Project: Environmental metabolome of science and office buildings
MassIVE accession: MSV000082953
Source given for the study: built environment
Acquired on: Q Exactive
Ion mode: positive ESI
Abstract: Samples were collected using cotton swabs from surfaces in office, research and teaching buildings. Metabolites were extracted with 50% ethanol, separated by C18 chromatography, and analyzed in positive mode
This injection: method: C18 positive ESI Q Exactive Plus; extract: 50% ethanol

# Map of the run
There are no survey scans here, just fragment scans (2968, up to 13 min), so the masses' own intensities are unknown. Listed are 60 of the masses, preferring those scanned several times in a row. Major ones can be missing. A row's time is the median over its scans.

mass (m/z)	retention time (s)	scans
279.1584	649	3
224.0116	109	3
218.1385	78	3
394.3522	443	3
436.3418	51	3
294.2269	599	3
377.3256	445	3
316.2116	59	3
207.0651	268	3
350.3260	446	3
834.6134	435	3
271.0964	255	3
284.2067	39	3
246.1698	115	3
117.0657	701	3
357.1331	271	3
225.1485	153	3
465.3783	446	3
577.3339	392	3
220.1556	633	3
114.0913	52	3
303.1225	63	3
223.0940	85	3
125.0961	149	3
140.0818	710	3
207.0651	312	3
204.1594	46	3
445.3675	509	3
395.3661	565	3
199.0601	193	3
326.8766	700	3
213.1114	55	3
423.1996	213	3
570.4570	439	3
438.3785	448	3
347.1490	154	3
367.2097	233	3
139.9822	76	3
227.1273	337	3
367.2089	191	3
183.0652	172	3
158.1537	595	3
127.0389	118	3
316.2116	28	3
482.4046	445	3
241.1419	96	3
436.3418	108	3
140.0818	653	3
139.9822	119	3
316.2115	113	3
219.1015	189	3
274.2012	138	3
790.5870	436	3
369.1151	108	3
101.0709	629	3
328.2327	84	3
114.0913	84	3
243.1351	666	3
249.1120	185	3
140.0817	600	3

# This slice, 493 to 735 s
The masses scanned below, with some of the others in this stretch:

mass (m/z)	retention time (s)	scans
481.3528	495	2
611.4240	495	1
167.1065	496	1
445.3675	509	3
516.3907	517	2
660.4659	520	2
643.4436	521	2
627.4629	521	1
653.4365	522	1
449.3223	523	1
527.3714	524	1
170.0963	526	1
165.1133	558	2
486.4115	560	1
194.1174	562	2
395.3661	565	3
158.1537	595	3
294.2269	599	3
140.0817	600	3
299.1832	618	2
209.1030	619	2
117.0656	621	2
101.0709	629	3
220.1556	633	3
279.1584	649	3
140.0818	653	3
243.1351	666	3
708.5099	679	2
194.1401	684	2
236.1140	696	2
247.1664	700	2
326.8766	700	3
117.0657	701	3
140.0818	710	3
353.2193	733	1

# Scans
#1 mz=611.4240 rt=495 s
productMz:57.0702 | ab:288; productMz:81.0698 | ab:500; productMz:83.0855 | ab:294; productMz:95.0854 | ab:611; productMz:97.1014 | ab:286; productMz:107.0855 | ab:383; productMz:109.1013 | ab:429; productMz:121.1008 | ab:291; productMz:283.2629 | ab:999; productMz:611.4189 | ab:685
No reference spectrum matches. Formula candidates: C33H59N2O8+, score 0.36. Low-mass fragments fit 109.1013 C8H13+, 107.0855 C8H11+, 97.1014 C7H13+, 95.0854 C7H11+, 83.0855 C6H11+, 81.0698 C6H9+, 57.0702 C4H9+.

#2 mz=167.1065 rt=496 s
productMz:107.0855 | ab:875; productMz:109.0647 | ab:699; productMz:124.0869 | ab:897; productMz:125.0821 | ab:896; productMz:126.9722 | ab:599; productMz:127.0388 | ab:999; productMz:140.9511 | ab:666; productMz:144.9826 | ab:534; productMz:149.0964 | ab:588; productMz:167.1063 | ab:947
Ion formula C10H15O2+; adduct and structure open.

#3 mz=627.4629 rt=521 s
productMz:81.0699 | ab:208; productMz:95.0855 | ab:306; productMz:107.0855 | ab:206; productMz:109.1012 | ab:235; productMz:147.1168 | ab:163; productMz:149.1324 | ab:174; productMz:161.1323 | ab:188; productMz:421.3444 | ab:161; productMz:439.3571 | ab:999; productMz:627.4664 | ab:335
C39H63O6+; most likely C39H62O6 as [M+H]+. No structure assigned. A better scan would help confirm this.
Peak formulas, by exact mass:
m/z 81.0699 C6H9+
m/z 95.0855 C7H11+
m/z 107.0855 C8H11+
m/z 109.1012 C8H13+
m/z 147.1168 C11H15+
m/z 149.1324 C11H17+
m/z 161.1323 C12H17+
m/z 439.3571 C30H47O2+ loss of C9H16O4
m/z 627.4664 C39H63O6+ (precursor)
Chance of each structure for C39H62O6 [M+H]+:
C=C(C)C1CCC2(C(=O)OCC)CCC3(C)C(CCC4C5(C)CCC(OC(=O)CC(C)(C)CC(=O)O)C(C)(C)C5CCC43C)C12: 6%
C=C(C)C1CCC2(C(=O)OCCC)CCC3(C)C(CCC4C5(C)CCC(OC(=O)CC(C)(C)C(=O)O)C(C)(C)C5CCC43C)C12: 5%
CC1(C)CCC2(C(=O)O)CCC3(C)C(=CCC4C5(C)CCC(OC(=O)CCCCCCCC(=O)O)C(C)(C)C5CCC43C)C2C1 (in silico): 3%
none of these: 86%

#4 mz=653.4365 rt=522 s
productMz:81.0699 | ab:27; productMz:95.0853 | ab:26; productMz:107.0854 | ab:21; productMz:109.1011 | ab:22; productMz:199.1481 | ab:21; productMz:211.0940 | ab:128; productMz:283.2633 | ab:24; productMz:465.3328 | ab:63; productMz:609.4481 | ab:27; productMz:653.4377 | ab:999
C38H62NaO7+; most likely C38H62O7 as [M+Na]+. No structure assigned. This ion alone may not settle the call.
Peak formulas, by exact mass:
m/z 81.0699 C6H9+
m/z 95.0853 C7H11+
m/z 107.0854 C8H11+
m/z 109.1011 C8H13+
m/z 199.1481 C15H19+
m/z 211.0940 C9H16NaO4+
m/z 283.2633 C18H35O2+
m/z 465.3328 C29H46NaO3+ loss of C9H16O4
m/z 609.4481 C37H62NaO5+ loss of CO2
m/z 653.4377 C38H62NaO7+ (precursor)

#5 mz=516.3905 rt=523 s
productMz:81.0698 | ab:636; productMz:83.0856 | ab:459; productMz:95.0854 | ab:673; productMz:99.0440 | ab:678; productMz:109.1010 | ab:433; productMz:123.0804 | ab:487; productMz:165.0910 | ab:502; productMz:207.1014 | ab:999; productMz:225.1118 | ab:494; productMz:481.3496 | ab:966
C28H54NO7+; most likely C28H50O7 as [M+NH4]+. No structure assigned. A better scan would help confirm this.
Peak formulas, by exact mass:
m/z 81.0698 C6H9+
m/z 83.0856 C6H11+
m/z 95.0854 C7H11+
m/z 99.0440 C5H7O2+
m/z 109.1010 C8H13+
m/z 123.0804 C8H11O+
m/z 165.0910 C10H13O2+
m/z 207.1014 C12H15O3+
m/z 225.1118 C12H17O4+

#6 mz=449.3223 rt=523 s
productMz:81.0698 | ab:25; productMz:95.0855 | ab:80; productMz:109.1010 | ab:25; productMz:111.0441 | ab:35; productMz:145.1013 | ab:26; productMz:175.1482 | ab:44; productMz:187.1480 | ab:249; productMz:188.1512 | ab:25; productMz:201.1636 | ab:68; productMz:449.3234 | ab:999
Tentative composition C25H46NaO5+. A better scan would help confirm this.
Peak formulas, by exact mass:
m/z 81.0698 C6H9+
m/z 95.0855 C7H11+
m/z 109.1010 C8H13+
m/z 111.0441 C6H7O2+
m/z 145.1013 C11H13+
m/z 175.1482 C13H19+
m/z 187.1480 C14H19+
m/z 201.1636 C15H21+
m/z 449.3234 C25H46NaO5+ (precursor)

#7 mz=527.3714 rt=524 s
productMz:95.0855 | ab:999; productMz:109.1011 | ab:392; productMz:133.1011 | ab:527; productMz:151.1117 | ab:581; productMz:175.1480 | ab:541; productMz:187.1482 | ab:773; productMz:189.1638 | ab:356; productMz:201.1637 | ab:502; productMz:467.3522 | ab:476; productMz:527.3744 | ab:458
Ion formula C33H51O5+; adduct and structure open. Likely class: Prenol lipids. A better scan would help confirm this.
Peak formulas, by exact mass:
m/z 95.0855 C7H11+
m/z 109.1011 C8H13+
m/z 133.1011 C10H13+
m/z 151.1117 C10H15O+
m/z 175.1480 C13H19+
m/z 187.1482 C14H19+
m/z 189.1638 C14H21+
m/z 201.1637 C15H21+
m/z 467.3522 C31H47O3+ loss of C2H4O2
m/z 527.3744 C33H51O5+ (precursor)

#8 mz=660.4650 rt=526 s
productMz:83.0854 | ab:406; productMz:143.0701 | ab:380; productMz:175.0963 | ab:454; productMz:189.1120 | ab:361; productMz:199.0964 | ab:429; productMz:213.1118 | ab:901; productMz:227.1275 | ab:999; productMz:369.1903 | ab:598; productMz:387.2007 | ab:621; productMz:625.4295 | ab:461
Tentative composition C35H66NO10+.
Peak formulas, by exact mass:
m/z 83.0854 C6H11+
m/z 143.0701 C7H11O3+
m/z 175.0963 C8H15O4+
m/z 189.1120 C9H17O4+
m/z 199.0964 C10H15O4+
m/z 213.1118 C11H17O4+
m/z 227.1275 C12H19O4+
m/z 387.2007 C19H31O8+
m/z 625.4295 C35H61O9+ loss of H2O + NH3

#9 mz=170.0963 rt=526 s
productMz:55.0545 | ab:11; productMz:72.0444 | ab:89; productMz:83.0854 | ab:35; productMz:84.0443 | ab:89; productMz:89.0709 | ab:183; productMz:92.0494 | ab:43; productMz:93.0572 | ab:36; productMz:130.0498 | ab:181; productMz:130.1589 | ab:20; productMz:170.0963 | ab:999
Ion formula C12H12N+; adduct and structure open. May be an in-source fragment.

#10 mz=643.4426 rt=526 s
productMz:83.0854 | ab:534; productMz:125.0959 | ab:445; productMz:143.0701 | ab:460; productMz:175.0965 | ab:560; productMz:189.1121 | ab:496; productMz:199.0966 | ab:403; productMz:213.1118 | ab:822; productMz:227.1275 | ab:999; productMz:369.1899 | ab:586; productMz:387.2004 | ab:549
Tentative composition C35H63O10+.
Peak formulas, by exact mass:
m/z 83.0854 C6H11+
m/z 143.0701 C7H11O3+
m/z 175.0965 C8H15O4+
m/z 189.1121 C9H17O4+
m/z 199.0966 C10H15O4+
m/z 213.1118 C11H17O4+
m/z 227.1275 C12H19O4+
m/z 369.1899 C19H29O7+
m/z 387.2004 C19H31O8+

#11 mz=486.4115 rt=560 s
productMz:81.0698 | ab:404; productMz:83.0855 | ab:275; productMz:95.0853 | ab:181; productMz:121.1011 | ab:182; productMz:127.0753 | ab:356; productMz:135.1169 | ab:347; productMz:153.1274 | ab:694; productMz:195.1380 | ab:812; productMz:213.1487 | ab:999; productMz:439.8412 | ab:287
Tentative composition C26H57NNaO5+. This ion alone may not settle the call.
Peak formulas, by exact mass:
m/z 81.0698 C6H9+
m/z 83.0855 C6H11+
m/z 95.0853 C7H11+
m/z 127.0753 C7H11O2+
m/z 135.1169 C10H15+
m/z 153.1274 C10H17O+
m/z 195.1380 C12H19O2+
m/z 213.1487 C12H21O3+

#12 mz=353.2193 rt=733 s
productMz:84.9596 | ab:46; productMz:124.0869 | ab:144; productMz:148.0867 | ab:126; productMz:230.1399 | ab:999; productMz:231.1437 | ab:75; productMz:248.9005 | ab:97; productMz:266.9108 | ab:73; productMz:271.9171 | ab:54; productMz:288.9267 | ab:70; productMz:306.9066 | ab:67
Tentative composition C18H25N8+. This ion alone may not settle the call.
Peak formulas, by exact mass:
m/z 124.0869 C6H10N3+
m/z 148.0867 C8H10N3+
m/z 230.1399 C12H16N5+ loss of C6H9N3

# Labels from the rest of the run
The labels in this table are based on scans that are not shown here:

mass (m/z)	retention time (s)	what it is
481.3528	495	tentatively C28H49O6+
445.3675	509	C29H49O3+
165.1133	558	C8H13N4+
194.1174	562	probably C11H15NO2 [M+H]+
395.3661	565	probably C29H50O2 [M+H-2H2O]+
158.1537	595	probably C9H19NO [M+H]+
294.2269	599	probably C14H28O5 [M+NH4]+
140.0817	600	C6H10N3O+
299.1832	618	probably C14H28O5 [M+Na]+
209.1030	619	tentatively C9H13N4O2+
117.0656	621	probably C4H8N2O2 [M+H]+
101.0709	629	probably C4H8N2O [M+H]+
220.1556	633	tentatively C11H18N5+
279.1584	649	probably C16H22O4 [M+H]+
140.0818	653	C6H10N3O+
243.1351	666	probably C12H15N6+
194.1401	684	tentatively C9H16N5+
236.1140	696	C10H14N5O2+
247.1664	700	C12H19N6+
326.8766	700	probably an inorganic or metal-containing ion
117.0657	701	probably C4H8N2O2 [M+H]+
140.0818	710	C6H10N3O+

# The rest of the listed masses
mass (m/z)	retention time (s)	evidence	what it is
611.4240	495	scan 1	unlabelled
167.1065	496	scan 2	probably C10H15O2+
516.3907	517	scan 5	probably C28H50O7 [M+NH4]+
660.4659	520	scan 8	tentatively C35H66NO10+
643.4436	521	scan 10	tentatively C35H63O10+
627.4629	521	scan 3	probably C39H62O6 [M+H]+
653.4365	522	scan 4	probably C38H62O7 [M+Na]+
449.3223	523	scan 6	tentatively C25H46NaO5+
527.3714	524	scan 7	probably C33H51O5+
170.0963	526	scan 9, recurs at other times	probably C12H12N+ (perhaps background, or a peak's tail)
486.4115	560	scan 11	tentatively C26H57NNaO5+
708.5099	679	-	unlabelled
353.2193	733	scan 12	tentatively C18H25N8+